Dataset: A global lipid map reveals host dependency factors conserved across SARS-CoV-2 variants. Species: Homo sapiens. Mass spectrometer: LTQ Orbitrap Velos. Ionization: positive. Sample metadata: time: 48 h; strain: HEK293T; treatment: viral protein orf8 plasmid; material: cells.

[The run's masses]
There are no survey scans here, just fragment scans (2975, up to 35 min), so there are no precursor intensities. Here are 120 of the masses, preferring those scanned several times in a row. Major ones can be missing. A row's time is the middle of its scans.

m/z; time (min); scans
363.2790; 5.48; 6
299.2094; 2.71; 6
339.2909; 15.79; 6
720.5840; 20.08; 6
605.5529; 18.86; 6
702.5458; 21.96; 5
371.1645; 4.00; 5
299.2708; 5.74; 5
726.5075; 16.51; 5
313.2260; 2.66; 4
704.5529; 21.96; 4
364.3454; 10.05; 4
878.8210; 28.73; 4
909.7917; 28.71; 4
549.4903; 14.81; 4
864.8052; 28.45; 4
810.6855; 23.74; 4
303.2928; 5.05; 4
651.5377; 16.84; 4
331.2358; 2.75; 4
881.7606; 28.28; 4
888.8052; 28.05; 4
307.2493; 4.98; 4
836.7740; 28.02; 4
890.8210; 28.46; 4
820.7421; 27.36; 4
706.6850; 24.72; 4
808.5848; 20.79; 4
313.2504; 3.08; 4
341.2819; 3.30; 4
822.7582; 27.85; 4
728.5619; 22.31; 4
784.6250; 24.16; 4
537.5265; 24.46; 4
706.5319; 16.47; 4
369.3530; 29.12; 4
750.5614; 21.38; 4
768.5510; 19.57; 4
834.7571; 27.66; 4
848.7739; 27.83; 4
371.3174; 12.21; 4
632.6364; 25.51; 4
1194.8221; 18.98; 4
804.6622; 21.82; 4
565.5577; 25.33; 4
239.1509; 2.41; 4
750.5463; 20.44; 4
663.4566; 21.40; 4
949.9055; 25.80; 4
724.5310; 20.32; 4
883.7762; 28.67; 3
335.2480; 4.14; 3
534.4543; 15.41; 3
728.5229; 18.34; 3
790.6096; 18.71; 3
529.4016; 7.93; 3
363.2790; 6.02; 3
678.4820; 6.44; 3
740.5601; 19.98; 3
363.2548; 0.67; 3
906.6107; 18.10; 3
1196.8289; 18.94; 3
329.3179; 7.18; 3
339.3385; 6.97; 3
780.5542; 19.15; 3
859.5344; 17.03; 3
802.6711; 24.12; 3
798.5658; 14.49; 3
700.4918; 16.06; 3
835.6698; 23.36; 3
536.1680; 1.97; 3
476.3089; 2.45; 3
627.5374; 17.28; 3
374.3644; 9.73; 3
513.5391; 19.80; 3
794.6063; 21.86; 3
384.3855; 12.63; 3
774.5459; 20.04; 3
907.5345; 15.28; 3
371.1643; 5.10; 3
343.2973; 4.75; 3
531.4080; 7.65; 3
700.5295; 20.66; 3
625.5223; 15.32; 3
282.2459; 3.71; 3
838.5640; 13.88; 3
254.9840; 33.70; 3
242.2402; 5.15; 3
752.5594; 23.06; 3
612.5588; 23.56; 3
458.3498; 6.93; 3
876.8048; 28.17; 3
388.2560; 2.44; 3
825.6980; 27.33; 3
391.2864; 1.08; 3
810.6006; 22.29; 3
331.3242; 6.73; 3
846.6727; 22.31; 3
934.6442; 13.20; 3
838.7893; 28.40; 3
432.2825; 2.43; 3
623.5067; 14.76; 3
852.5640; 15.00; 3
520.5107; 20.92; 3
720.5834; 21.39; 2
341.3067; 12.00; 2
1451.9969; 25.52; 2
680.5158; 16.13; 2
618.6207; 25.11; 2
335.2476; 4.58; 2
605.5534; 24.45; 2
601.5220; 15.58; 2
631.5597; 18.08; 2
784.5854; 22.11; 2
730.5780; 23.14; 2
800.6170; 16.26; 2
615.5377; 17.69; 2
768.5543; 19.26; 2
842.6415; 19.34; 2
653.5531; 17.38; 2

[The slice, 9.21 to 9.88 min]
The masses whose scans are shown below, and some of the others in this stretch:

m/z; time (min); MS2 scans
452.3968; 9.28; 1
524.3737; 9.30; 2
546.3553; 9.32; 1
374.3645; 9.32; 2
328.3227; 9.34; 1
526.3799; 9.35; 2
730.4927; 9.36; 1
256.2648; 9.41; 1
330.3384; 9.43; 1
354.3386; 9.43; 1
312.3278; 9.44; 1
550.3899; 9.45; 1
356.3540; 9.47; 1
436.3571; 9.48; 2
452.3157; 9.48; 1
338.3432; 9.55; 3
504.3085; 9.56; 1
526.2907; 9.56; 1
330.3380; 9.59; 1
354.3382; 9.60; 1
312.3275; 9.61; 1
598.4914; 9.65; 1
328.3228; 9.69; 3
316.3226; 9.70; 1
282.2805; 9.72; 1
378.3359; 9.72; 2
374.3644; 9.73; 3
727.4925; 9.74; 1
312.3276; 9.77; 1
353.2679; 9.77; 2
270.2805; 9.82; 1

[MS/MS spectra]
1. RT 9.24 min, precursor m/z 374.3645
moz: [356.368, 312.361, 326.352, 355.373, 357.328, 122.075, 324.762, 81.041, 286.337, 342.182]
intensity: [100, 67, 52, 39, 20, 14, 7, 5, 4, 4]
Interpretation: Ion formula probably C22H48NO3+. Some main peaks are unassigned, so the spectrum may be mixed.

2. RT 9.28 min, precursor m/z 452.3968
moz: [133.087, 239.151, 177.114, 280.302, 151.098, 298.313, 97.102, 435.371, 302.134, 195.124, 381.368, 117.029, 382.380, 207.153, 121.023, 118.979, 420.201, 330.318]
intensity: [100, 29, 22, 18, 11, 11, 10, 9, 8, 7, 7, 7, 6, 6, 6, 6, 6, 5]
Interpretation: Tentatively CCCCCCCCCCCCCCOCCOCCOCCOCCOCCO or a related isomer (C24H50O6, [M+NH4]+). Likely class: Organooxygen compounds.
Peak assignments: 435.371 = C24H51O6+ loss of NH3; 239.151 = C10H23O6+; 195.124 = C8H19O5+; 151.098 = C6H15O4+; 97.102 = C7H13+

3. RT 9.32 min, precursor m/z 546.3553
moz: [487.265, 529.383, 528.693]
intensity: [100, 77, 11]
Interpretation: Ion formula probably C26H54NNaO7P+.

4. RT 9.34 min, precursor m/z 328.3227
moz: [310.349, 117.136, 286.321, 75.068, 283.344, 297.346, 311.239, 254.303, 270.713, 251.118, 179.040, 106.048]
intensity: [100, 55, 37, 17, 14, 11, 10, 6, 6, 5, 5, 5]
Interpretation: Ion formula probably C20H42NO2+. Some main peaks are unassigned, so the spectrum may be mixed.

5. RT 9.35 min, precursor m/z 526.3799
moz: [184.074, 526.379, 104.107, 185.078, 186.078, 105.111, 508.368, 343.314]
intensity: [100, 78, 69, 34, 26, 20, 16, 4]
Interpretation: Ion formula C26H55NO7P+; adduct and structure open. The selected precursor is its M+2 isotope peak.

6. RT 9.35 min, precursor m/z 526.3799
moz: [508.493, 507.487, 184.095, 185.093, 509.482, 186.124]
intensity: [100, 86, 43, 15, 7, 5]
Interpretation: Ion formula probably C26H55NO7P+. The selected precursor is its M+2 isotope peak.

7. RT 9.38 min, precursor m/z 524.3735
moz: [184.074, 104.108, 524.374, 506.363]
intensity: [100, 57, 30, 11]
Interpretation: Lipid: LPC 18:0 (C26H54NO7P, [M+H]+). The spectrum gives chain length, not branching or attachment site.
Peak assignments: 524.374 = precursor; 506.363 = C26H53NO6P+ loss of H2O; 184.074 = C5H15NO4P+; 104.108 = C5H14NO+

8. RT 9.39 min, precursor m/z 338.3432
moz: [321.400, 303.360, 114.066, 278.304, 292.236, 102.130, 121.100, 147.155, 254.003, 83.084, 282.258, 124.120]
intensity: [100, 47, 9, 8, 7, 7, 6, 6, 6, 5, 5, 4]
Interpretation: Ion formula probably C22H44NO+. A better scan would help confirm this. Some main peaks are unassigned, so the spectrum may be mixed.

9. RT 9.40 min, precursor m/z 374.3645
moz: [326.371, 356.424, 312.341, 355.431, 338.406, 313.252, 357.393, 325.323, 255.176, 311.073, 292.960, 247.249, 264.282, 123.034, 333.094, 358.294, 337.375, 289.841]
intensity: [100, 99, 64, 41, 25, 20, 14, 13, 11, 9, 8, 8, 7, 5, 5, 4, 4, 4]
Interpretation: Ion formula probably C22H48NO3+. Another ion of the same compound would help confirm this. Some main peaks are unassigned, so the spectrum may be mixed.

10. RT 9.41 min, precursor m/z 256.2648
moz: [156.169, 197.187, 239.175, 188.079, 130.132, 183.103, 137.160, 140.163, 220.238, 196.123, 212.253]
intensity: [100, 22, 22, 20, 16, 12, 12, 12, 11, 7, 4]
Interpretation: Ion formula probably C16H34NO+. A better scan would help confirm this. Some main peaks are unassigned, so the spectrum may be mixed.

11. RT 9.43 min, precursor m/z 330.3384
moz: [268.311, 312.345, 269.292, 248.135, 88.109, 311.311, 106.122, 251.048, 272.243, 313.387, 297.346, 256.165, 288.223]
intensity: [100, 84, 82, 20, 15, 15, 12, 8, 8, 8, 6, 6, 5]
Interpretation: Ion formula probably C20H44NO2+. A better scan would help confirm this. Some main peaks are unassigned, so the spectrum may be mixed.

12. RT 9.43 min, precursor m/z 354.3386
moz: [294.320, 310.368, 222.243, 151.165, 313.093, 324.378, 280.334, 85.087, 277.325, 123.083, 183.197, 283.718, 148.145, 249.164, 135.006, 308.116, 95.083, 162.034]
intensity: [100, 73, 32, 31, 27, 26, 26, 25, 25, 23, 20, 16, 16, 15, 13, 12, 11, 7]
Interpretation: Ion formula probably C22H44NO2+. A better scan would help confirm this. Some main peaks are unassigned, so the spectrum may be mixed.

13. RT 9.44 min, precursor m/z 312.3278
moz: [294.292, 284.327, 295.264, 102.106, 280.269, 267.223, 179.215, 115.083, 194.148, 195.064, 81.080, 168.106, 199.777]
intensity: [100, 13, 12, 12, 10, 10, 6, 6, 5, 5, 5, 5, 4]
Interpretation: Ion formula probably C20H42NO+.

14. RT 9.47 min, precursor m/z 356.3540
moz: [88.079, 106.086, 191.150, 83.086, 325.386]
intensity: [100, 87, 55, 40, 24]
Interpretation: Ion formula probably C22H46NO2+.

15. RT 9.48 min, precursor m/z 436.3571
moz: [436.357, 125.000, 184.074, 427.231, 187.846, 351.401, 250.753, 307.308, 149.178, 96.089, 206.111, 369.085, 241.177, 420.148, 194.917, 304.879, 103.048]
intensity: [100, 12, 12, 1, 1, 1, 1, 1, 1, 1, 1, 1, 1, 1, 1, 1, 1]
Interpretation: Ion formula probably C23H51NO4P+.
Peak assignments: 436.357 = precursor; 184.074 = C5H15NO4P+; 125.000 = C2H6O4P+
Possible structures (probability): 2-[hydroxy(octadecoxy)phosphoryl]oxyethyl-trimethylazanium, CCCCCCCCCCCCCCCCCCOP(=O)([O-])OCC[N+](C)(C)C as [M+H]+, p=0.16; CCCCCCCCCCCCCCC(CCC)OP(=O)(O)OCC[N+](C)(C)C as [M]+, p=0.07; CCCCCCCCCCCCCCCCC(C)OP(=O)(O)OCC[N+](C)(C)C as [M]+, p=0.06; CCCCCCCCCCCOP(=O)([O-])OCC[N+](C)(C)CCCCCCCC as [M+H]+, p=0.05; trimethyl(2-phosphonooxyicosyl)azanium, CCCCCCCCCCCCCCCCCCC(C[N+](C)(C)C)OP(=O)(O)O as [M]+, p=0.04; none of these, p=0.62

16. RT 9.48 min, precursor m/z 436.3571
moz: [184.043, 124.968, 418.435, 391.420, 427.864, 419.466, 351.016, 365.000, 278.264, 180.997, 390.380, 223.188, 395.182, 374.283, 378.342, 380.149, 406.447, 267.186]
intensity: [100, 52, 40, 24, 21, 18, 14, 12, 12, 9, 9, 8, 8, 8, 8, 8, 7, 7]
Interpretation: Ion formula probably C23H51NO4P+. A better scan would help confirm this. Some main peaks are unassigned, so the spectrum may be mixed.

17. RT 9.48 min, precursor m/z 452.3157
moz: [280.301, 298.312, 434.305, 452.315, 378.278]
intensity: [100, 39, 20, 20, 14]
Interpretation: A weak lead: LPE O-17:1, C22H46NO6P, [M+H]+.
Peak assignments: 452.315 = precursor; 434.305 = C22H45NO5P+ loss of H2O; 378.278 = C19H41NO4P+ loss of C3H6O2; 298.312 = C19H40NO+; 280.301 = C19H38N+

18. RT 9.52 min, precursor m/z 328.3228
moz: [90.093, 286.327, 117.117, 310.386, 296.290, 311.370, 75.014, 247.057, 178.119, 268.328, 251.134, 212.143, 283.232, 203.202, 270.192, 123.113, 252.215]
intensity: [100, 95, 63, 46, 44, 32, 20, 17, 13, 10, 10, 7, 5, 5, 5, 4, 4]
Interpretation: Ion formula probably C20H42NO2+. Some main peaks are unassigned, so the spectrum may be mixed.

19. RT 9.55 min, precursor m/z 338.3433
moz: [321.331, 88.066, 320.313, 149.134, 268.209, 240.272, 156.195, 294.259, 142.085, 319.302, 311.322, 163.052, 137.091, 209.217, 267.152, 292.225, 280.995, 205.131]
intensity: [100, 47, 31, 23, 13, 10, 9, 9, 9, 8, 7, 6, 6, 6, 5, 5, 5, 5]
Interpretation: Ion formula probably C22H44NO+. A better scan would help confirm this. Some main peaks are unassigned, so the spectrum may be mixed.

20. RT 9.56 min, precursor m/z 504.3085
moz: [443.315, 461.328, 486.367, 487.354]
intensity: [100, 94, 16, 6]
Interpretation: Ion formula probably C23H48NNaO7P+. A better scan would help confirm this. Some main peaks are unassigned, so the spectrum may be mixed.

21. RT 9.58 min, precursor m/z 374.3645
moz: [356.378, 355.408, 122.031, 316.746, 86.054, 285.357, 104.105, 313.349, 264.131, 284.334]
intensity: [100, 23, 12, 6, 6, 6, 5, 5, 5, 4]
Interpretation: Ion formula probably C22H48NO3+. Some main peaks are unassigned, so the spectrum may be mixed.

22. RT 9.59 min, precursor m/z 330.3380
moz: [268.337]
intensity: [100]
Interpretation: Ion formula probably C20H44NO2+. Some main peaks are unassigned, so the spectrum may be mixed.

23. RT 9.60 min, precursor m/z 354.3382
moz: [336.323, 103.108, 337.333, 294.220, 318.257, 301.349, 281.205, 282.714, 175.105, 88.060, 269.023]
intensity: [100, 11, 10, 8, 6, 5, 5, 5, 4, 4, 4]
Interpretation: Ion formula probably C22H44NO2+.

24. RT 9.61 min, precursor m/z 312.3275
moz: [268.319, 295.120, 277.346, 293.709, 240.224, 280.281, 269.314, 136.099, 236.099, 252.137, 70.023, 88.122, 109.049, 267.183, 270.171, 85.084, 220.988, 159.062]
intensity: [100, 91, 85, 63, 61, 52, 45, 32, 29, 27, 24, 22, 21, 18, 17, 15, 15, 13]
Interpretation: Ion formula probably C20H42NO+. A better scan would help confirm this. Some main peaks are unassigned, so the spectrum may be mixed.

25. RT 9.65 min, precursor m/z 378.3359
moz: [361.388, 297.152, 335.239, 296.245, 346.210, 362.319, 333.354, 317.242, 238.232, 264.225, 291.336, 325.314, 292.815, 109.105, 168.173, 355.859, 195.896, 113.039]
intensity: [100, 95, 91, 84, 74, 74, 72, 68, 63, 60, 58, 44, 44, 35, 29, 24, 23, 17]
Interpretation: Ion formula C22H45NNaO2+; adduct and structure open. Another ion of the same compound would help confirm this. Some main peaks are unassigned, so the spectrum may be mixed.

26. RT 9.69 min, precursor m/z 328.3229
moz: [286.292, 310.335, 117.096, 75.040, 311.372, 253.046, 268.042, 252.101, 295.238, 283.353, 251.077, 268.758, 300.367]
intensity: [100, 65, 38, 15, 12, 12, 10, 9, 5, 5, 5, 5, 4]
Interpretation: Ion formula probably C20H42NO2+. Some main peaks are unassigned, so the spectrum may be mixed.

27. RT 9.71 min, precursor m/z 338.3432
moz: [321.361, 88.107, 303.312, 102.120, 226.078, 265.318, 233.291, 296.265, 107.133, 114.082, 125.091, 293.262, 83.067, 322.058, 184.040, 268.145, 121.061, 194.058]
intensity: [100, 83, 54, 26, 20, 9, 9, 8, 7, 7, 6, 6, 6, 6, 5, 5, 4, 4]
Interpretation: Ion formula probably C22H44NO+. A better scan would help confirm this. Some main peaks are unassigned, so the spectrum may be mixed.

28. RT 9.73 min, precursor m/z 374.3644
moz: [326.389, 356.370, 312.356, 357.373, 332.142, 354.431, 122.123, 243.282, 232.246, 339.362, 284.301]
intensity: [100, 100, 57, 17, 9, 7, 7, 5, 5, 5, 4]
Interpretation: Ion formula probably C22H48NO3+. A better scan would help confirm this. Some main peaks are unassigned, so the spectrum may be mixed.

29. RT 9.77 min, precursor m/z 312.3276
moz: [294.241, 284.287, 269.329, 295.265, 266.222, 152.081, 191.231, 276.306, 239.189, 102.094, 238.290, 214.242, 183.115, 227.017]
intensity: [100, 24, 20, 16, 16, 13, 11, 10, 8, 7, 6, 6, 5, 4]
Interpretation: Ion formula probably C20H42NO+. A better scan would help confirm this. Some main peaks are unassigned, so the spectrum may be mixed.

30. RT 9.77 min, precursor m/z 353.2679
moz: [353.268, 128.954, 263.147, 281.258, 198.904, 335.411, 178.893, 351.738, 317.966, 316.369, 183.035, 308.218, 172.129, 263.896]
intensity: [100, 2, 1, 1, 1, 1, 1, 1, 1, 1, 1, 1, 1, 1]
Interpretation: Ion formula probably C19H38NaO4+. Another ion of the same compound would help confirm this.

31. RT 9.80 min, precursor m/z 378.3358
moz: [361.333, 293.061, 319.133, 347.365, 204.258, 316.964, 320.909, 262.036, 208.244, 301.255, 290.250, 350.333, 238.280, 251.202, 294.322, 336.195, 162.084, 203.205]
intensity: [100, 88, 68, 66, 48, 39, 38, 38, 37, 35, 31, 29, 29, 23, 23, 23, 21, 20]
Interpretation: Ion formula C22H45NNaO2+; adduct and structure open. Another ion of the same compound would help confirm this. Some main peaks are unassigned, so the spectrum may be mixed.

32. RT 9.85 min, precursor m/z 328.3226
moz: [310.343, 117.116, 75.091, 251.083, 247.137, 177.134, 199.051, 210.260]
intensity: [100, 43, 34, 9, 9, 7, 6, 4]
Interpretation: Ion formula C20H42NO2+; adduct and structure open. A better scan would help confirm this. Some main peaks are unassigned, so the spectrum may be mixed.

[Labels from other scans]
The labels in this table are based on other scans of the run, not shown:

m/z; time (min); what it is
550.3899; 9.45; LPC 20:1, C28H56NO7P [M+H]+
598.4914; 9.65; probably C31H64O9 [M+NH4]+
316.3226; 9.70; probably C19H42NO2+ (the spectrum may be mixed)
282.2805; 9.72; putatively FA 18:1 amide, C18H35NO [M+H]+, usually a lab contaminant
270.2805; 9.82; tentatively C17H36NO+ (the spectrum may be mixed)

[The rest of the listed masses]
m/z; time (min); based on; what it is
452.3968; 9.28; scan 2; tentatively CCCCCCCCCCCCCCOCCOCCOCCOCCOCCO or an isomer, C24H50O6 [M+NH4]+, usually a lab contaminant
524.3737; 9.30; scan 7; LPC 18:0, C26H54NO7P [M+H]+
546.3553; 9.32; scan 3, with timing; probably [M+Na]+ of the molecule that gives 524.3737 (LPC 18:0)
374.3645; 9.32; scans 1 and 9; tentatively C22H48NO3+ (the spectrum may be mixed)
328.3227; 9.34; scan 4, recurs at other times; tentatively C20H42NO2+ (the spectrum may be mixed) (perhaps background, or a peak's tail)
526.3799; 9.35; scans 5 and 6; perhaps an isotope peak of C26H55NO7P+
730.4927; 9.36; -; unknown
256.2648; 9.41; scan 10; tentatively C16H34NO+ (the spectrum may be mixed)
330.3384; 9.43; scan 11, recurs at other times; tentatively C20H44NO2+ (the spectrum may be mixed) (perhaps background, or a peak's tail)
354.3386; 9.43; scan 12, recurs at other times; tentatively C22H44NO2+ (the spectrum may be mixed) (perhaps background, or a peak's tail)
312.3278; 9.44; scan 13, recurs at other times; tentatively C20H42NO+ (perhaps background, or a peak's tail)
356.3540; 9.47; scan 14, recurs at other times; tentatively C22H46NO2+ (perhaps background, or a peak's tail)
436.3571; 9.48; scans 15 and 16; tentatively C23H51NO4P+
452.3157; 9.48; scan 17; tentatively LPE O-17:1, C22H46NO6P [M+H]+
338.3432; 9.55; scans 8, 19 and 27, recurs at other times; tentatively C22H44NO+ (the spectrum may be mixed) (perhaps background, or a peak's tail)
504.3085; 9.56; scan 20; tentatively C23H48NNaO7P+ (the spectrum may be mixed)
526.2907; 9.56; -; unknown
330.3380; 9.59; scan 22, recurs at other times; tentatively C20H44NO2+ (the spectrum may be mixed) (perhaps background, or a peak's tail)
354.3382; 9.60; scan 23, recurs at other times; tentatively C22H44NO2+ (perhaps background, or a peak's tail)
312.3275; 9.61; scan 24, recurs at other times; tentatively C20H42NO+ (the spectrum may be mixed) (perhaps background, or a peak's tail)
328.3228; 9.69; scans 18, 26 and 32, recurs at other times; tentatively C20H42NO2+ (the spectrum may be mixed) (perhaps background, or a peak's tail)
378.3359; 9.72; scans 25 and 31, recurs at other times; probably C22H45NNaO2+ (the spectrum may be mixed) (perhaps background, or a peak's tail)
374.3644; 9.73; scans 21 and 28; tentatively C22H48NO3+ (the spectrum may be mixed)
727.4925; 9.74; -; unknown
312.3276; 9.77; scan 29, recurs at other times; tentatively C20H42NO+ (the spectrum may be mixed) (perhaps background, or a peak's tail)
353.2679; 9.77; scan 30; tentatively C19H38NaO4+

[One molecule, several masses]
- At 9.30 min, 2 masses probably come from one molecule, LPC 18:0 (C26H54NO7P): 524.3737 [M+H]+ and 546.3553 [M+Na]+.